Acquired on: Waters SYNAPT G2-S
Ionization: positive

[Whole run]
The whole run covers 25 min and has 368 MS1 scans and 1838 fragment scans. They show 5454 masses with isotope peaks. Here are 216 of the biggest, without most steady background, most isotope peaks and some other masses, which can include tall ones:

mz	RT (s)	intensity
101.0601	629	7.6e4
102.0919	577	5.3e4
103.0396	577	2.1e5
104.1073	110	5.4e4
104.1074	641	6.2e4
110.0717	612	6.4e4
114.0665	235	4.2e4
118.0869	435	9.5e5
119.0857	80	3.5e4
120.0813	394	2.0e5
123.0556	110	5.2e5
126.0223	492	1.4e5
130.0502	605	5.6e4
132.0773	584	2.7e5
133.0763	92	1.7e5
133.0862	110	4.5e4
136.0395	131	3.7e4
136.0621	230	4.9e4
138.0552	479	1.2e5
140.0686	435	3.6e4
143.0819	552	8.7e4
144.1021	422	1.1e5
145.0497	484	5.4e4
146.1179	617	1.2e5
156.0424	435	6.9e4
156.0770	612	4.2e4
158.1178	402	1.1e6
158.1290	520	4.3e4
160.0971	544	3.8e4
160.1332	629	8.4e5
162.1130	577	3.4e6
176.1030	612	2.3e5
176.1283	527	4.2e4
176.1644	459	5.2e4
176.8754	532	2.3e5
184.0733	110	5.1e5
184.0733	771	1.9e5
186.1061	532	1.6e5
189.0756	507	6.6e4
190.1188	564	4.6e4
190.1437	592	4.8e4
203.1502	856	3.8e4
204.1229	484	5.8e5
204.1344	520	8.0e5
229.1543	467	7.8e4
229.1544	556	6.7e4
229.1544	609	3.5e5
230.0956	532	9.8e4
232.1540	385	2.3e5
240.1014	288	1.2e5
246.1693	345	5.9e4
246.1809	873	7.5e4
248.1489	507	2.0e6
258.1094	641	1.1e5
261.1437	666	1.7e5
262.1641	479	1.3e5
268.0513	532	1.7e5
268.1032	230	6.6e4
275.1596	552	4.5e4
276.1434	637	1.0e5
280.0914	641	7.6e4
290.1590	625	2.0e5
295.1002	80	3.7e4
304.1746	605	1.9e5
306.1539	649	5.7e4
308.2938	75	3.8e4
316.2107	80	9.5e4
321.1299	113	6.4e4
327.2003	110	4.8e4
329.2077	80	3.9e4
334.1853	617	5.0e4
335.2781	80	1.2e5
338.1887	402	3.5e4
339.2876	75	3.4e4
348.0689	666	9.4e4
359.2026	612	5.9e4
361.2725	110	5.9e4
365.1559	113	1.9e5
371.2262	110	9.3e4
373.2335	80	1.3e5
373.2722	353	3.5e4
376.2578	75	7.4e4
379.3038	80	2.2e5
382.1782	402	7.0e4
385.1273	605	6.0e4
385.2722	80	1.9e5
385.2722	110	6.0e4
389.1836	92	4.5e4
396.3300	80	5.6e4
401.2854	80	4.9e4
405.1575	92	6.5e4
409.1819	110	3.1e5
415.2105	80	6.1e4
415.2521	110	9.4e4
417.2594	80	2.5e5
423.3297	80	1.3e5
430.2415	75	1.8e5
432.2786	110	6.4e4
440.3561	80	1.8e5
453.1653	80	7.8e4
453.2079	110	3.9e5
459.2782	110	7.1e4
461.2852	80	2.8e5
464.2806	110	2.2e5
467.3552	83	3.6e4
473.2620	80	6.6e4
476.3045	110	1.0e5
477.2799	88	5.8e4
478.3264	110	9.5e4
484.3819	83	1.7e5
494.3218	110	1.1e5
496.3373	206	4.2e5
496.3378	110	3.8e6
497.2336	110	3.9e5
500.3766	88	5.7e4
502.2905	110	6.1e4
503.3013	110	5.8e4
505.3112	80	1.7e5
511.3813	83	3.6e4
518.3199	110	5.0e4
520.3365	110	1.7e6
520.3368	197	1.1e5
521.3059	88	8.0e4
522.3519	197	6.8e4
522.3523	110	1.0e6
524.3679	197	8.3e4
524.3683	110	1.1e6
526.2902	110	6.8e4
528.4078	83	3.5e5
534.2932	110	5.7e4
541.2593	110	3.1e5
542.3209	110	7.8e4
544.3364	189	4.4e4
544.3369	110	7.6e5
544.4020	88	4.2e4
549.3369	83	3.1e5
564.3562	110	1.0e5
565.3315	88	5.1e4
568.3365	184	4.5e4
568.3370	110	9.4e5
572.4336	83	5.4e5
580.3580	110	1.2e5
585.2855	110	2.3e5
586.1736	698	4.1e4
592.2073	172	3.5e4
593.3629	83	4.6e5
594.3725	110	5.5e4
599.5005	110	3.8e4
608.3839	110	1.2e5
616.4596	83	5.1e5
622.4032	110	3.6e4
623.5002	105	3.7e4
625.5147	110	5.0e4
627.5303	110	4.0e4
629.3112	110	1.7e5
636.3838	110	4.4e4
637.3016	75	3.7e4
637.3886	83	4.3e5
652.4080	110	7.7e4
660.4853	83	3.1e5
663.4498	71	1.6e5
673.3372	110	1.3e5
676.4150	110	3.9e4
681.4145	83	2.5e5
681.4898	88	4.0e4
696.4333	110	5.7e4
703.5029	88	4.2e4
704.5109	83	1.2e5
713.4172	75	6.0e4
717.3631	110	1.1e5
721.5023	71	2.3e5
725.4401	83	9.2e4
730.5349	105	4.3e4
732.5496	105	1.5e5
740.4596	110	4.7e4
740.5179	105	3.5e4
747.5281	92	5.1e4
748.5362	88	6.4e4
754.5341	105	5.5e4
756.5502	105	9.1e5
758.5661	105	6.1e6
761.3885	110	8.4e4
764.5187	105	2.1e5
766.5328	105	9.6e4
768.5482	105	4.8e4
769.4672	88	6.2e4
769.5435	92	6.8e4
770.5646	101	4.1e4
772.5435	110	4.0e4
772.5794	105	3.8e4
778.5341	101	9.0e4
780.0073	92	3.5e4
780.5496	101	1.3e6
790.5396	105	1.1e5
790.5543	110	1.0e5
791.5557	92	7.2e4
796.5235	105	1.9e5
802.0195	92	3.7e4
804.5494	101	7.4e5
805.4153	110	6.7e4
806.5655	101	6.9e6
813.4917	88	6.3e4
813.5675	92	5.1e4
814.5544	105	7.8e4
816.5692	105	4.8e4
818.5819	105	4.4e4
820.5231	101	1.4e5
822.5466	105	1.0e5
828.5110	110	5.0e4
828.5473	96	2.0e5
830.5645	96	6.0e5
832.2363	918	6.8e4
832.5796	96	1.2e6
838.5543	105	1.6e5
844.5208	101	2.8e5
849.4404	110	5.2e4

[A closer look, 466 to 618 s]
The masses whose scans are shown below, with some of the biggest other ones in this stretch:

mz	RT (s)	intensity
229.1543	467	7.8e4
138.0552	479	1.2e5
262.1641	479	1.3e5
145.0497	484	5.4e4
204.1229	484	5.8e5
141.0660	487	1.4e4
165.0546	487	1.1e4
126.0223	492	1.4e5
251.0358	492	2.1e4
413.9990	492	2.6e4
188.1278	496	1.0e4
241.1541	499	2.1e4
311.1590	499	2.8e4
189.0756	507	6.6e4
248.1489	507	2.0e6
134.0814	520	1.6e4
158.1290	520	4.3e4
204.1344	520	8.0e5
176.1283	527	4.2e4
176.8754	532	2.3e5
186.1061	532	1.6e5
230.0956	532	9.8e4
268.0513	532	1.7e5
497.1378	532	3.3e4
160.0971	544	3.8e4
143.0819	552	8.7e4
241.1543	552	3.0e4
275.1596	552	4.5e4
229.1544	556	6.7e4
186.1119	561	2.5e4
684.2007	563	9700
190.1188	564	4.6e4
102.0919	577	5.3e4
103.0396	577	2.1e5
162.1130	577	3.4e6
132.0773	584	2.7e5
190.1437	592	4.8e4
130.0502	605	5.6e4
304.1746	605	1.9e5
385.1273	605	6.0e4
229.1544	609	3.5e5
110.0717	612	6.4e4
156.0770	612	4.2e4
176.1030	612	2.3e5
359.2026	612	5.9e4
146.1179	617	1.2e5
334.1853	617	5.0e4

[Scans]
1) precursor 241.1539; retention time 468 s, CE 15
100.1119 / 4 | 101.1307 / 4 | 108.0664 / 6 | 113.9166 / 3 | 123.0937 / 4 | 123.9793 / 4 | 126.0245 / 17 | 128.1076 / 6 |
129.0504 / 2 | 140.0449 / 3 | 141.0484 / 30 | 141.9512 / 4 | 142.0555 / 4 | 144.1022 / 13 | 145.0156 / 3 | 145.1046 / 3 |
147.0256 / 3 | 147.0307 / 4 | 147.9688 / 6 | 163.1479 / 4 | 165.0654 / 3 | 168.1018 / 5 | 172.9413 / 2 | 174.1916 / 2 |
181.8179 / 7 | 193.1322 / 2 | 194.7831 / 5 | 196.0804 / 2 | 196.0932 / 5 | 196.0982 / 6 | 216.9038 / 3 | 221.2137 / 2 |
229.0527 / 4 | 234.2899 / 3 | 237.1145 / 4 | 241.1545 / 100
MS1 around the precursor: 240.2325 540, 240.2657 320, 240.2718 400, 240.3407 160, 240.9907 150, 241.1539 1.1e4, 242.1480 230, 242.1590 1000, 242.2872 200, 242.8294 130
Tentative composition C12H21N2O3+. The call may need more than this one scan.

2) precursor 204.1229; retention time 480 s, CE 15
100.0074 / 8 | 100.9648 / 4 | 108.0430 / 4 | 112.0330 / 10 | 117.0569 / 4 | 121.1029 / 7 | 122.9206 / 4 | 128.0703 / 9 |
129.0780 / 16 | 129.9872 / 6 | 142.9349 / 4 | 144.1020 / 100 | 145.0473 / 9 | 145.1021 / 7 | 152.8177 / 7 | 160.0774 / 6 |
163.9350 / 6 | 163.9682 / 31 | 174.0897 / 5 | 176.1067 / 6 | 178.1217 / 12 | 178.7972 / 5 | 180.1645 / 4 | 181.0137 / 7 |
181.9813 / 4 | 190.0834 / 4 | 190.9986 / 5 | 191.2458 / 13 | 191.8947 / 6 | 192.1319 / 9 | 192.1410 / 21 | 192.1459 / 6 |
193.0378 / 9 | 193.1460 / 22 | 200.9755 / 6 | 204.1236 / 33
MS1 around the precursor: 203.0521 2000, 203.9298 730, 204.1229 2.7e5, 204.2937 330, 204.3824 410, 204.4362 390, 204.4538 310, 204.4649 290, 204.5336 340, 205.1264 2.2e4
Tentative composition C9H18NO4+. (p = 0.86). Class: Carboxylic acids and derivatives.
Peak assignments: 204.1236 = C9H18NO4+ (precursor) | 144.1020 = C7H14NO2+ (loss of C2H4O2) | 128.0703 = C6H10NO2+ (loss of C3H8O2)

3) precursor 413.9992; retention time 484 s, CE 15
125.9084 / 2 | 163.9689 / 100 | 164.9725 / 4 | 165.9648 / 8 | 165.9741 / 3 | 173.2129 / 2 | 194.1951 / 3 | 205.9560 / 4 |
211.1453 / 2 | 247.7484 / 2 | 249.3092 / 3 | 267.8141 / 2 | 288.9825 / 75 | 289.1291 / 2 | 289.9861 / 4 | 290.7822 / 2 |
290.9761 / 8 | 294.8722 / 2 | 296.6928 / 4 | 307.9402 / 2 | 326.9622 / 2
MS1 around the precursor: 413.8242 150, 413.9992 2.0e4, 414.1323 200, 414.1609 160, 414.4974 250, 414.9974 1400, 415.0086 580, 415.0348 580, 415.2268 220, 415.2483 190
Likely inorganic or metal-containing ion. (p = 0.80)

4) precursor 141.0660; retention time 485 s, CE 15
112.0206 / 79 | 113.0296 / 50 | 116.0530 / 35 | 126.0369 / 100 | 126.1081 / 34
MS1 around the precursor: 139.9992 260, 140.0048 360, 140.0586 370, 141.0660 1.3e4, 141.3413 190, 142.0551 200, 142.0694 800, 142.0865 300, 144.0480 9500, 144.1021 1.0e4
Tentative composition C6H9N2O2+. Much of the strong signal is not assigned to this ion.

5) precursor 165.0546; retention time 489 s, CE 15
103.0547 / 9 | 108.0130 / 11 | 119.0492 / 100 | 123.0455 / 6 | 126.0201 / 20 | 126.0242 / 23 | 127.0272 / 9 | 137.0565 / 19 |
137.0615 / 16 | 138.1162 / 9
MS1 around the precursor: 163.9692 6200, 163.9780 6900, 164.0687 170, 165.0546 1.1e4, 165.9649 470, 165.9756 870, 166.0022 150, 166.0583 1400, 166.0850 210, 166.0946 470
Composition C9H9O3+; not identified further. (p = 1.00).
Peak assignments: 119.0492 = C8H7O+ (loss of CH2O2) | 103.0547 = C8H7+ (loss of CH2O3)

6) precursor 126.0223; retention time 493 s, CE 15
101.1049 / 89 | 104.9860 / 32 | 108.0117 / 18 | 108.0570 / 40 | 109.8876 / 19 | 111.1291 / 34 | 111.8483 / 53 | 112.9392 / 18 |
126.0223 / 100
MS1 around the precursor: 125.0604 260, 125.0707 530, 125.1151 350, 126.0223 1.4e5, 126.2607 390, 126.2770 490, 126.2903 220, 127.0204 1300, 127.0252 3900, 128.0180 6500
Tentative composition C2H8NO3S+. This scan alone may not settle the call. Much of the strong signal is not assigned to this ion.

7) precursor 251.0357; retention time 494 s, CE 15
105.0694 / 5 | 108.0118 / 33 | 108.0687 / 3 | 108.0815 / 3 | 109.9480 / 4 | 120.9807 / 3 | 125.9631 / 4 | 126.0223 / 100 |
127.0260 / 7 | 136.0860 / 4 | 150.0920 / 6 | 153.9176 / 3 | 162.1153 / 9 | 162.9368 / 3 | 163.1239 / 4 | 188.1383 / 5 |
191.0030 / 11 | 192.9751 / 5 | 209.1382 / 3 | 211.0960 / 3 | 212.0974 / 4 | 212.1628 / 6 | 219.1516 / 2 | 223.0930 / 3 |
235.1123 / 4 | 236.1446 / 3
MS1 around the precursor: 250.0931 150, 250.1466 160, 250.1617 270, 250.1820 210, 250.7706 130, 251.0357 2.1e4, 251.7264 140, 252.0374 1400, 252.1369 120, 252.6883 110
Tentative composition C4H15N2O6S2+. Another ion of the same compound would help confirm this. (p = 0.75).
Peak assignments: 126.0223 = C2H8NO3S+ | 108.0118 = C2H6NO2S+

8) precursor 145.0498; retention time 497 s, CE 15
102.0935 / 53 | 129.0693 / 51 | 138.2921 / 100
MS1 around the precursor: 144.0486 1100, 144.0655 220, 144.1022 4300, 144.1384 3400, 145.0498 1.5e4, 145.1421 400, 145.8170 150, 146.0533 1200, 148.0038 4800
Tentative composition C6H9O4+. May be an in-source fragment. Much of the strong signal is not assigned to this ion.

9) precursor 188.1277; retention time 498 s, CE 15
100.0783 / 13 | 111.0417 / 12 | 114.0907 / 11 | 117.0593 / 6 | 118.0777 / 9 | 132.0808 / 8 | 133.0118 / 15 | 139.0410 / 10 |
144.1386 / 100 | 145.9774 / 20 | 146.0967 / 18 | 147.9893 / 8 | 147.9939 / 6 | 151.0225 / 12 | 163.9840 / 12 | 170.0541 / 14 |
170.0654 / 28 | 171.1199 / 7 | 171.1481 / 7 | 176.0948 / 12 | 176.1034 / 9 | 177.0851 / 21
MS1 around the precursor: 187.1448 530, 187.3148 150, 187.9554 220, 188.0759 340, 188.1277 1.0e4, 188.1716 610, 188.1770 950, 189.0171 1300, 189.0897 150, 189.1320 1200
Tentative composition C9H18NO3+. Much of the strong signal is not assigned to this ion.

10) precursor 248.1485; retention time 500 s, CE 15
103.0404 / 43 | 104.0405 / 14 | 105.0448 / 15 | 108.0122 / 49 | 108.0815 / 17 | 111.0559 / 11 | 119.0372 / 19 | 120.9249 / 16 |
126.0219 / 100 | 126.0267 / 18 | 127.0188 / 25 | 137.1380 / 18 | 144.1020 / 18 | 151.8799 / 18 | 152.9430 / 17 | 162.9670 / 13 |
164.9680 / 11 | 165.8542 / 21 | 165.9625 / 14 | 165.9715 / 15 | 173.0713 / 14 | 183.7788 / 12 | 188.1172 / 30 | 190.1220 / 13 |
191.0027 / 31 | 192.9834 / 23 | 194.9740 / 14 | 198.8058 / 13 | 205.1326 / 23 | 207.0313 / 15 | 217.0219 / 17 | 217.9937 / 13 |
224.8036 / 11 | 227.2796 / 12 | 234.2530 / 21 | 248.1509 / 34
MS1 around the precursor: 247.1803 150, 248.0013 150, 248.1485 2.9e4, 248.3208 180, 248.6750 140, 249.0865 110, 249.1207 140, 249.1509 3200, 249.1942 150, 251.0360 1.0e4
Tentative composition C11H22NO5+. This scan alone may not settle the call. Much of the strong signal is not assigned to this ion.

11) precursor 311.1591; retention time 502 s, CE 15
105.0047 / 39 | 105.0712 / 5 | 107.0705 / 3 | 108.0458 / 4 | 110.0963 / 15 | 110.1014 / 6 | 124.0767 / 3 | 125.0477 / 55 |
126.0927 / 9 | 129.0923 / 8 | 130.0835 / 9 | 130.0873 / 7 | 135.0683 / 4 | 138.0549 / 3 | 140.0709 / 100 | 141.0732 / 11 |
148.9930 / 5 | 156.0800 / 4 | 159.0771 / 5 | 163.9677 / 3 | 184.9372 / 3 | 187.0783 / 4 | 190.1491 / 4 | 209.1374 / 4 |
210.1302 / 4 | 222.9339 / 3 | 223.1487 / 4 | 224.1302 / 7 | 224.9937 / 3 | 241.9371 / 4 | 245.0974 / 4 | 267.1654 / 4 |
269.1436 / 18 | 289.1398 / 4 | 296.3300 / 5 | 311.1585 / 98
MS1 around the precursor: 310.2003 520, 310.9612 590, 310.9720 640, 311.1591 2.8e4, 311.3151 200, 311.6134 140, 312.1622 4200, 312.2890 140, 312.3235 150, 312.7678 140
Ion C15H23N2O5+, likely [M+H]+ of C15H22N2O5; structure open. (p = 0.82). Class: Carboxylic acids and derivatives. This scan alone may not settle the call.
Peak assignments: 311.1585 = C15H23N2O5+ (precursor) | 224.1302 = C12H18NO3+ (loss of C3H5NO2) | 159.0771 = C6H11N2O3+ | 140.0709 = C7H10NO2+ | 130.0873 = C6H12NO2+ | 129.0923 = C7H13O2+ | 126.0927 = C7H12NO+ | 125.0477 = C6H7NO2+• | 110.0963 = C7H12N+ | 105.0712 = C8H9+

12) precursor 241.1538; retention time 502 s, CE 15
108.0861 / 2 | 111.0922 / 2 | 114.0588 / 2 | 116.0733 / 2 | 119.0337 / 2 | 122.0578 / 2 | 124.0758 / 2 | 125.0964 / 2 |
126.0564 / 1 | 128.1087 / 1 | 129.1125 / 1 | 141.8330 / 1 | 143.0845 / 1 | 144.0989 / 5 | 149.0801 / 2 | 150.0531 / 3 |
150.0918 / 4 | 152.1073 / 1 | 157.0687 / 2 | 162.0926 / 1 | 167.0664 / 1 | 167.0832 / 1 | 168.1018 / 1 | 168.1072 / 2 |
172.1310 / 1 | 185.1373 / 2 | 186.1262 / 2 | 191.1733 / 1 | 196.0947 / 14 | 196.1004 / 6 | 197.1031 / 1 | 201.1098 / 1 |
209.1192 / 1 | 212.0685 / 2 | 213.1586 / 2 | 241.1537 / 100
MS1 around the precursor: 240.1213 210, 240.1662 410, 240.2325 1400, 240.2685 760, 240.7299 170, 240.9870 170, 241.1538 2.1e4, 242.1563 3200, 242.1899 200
Tentative composition C12H21N2O3+. The call may need more than this one scan.

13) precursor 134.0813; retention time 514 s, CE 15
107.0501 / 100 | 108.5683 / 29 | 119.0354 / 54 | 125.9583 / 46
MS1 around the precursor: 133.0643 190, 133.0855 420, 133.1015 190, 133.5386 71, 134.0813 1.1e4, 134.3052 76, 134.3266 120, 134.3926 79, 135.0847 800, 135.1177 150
Tentative composition C5H12NO3+. Much of the strong signal is not assigned to this ion.

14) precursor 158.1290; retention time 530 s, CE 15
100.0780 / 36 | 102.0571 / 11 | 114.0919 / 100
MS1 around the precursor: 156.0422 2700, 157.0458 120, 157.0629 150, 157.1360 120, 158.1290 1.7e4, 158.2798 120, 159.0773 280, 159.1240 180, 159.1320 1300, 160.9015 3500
Composition C7H16N3O+; not identified further. May be an in-source fragment. (p = 0.96).
Peak assignments: 114.0919 = C6H12NO+ (loss of CH4N2)

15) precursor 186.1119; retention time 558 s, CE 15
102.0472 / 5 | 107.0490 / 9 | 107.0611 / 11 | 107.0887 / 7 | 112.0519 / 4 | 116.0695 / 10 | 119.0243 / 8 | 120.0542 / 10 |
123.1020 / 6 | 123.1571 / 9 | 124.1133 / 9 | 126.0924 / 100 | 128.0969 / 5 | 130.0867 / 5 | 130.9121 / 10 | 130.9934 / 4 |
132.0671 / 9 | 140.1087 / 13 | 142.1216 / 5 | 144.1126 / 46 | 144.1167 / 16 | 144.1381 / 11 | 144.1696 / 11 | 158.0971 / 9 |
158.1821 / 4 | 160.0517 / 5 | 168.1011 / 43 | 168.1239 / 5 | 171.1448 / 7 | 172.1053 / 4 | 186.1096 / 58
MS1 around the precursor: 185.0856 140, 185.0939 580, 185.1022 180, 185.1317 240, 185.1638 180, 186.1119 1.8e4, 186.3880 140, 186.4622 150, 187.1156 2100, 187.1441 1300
Composition C9H16NO3+; not identified further. (p = 0.99).
Peak assignments: 168.1011 = C9H14NO2+ (loss of H2O) | 130.0867 = C6H12NO2+ (loss of C3H4O) | 126.0924 = C7H12NO+ (loss of C2H4O2) | 124.1133 = C8H14N+ (loss of CH2O3) | 107.0490 = C7H7O+
Possible structures for C9H15NO3 [M+H]+ (probability): Ecgonine, CN1C2CCC1C(C(=O)O)C(O)C2 0.26 | something else 0.74

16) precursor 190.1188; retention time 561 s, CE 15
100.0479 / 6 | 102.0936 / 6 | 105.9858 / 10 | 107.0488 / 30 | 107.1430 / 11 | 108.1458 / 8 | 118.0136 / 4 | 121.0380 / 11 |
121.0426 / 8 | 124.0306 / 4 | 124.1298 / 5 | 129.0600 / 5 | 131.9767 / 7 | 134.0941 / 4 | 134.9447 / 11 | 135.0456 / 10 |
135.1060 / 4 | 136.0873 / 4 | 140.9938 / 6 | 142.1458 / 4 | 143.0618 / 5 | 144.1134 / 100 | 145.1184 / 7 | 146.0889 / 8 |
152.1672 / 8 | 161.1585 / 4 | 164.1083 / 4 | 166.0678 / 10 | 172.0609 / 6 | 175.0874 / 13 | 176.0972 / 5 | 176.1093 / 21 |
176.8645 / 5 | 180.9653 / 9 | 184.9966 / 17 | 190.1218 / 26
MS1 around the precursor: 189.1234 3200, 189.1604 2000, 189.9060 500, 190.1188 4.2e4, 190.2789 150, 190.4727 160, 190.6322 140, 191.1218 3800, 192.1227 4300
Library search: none. Ranked ion formulas (unconfirmed): C7H16N3O3+ 0.09. Mass differences fit CH2O2 to 144.1134.

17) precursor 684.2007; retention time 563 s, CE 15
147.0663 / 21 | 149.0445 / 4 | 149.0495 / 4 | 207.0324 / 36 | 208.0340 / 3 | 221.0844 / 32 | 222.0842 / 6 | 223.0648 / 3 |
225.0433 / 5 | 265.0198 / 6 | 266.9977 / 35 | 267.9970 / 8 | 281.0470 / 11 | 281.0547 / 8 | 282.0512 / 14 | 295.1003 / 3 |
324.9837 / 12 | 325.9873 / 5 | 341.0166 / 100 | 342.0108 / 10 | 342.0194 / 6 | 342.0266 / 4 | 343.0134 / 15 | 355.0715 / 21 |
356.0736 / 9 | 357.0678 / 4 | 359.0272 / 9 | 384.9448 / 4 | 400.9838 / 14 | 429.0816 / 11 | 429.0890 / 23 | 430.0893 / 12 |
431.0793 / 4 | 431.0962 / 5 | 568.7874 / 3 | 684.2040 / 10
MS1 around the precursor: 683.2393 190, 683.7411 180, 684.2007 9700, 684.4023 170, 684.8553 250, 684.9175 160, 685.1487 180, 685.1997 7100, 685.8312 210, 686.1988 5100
Likely siloxane background ion. (p = 0.95)

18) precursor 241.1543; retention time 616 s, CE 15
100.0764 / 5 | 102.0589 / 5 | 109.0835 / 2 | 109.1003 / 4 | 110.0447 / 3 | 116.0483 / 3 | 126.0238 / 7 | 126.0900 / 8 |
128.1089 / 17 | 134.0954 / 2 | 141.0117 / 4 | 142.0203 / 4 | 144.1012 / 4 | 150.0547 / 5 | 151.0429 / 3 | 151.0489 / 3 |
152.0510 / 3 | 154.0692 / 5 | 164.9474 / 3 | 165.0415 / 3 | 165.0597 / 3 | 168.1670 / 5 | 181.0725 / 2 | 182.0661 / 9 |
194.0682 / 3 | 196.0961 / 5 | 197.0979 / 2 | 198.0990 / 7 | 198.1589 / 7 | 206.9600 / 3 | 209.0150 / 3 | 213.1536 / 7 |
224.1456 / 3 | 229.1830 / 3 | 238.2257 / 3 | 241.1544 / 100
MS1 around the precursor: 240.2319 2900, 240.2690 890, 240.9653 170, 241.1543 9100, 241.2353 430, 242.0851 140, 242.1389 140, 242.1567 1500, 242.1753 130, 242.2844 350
Tentative composition C12H21N2O3+. The call may need more than this one scan.

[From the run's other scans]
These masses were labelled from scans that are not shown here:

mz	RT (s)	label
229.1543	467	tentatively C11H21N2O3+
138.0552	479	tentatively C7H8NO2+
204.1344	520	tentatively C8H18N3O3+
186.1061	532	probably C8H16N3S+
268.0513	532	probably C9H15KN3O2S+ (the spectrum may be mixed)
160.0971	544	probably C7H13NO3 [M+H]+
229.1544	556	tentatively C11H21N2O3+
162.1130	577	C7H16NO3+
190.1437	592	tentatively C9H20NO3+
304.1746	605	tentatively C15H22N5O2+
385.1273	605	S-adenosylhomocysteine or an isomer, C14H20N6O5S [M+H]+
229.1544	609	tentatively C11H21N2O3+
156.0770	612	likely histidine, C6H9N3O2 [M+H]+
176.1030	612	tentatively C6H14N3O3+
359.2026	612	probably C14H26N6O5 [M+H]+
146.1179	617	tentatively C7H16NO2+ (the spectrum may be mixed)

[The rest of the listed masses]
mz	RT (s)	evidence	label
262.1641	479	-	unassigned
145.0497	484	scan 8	tentatively C6H9O4+ (the spectrum may be mixed)
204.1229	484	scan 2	tentatively C9H18NO4+
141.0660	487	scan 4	tentatively C6H9N2O2+ (the spectrum may be mixed)
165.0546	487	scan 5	C9H9O3+
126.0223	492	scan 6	tentatively C2H8NO3S+ (the spectrum may be mixed)
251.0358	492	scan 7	tentatively C4H15N2O6S2+
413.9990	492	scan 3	probably an inorganic or metal-containing ion
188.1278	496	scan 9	tentatively C9H18NO3+ (the spectrum may be mixed)
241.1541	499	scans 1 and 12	tentatively C12H21N2O3+
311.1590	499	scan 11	probably C15H22N2O5 [M+H]+
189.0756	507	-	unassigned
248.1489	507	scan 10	tentatively C11H22NO5+ (the spectrum may be mixed)
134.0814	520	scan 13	tentatively C5H12NO3+ (the spectrum may be mixed)
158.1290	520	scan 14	probably C7H16N3O+
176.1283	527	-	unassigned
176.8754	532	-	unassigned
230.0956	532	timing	probably [M+H]+ of the molecule that gives 268.0513 (C9H15N3O2S)
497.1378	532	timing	probably [2M+K]+ of the molecule that gives 268.0513 (C9H15N3O2S)
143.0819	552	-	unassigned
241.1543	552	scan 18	tentatively C12H21N2O3+
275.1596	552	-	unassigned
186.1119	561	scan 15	C9H16NO3+
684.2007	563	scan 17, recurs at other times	probably a siloxane background ion (perhaps background, or a peak's tail)
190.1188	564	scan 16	unassigned
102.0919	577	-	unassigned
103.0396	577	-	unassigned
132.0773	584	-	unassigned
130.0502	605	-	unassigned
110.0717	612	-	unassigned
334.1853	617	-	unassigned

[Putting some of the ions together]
- At 532 s, 3 masses probably come from one molecule, C9H15N3O2S: 268.0513 [M+K]+, 230.0956 [M+H]+ and 497.1378 [2M+K]+.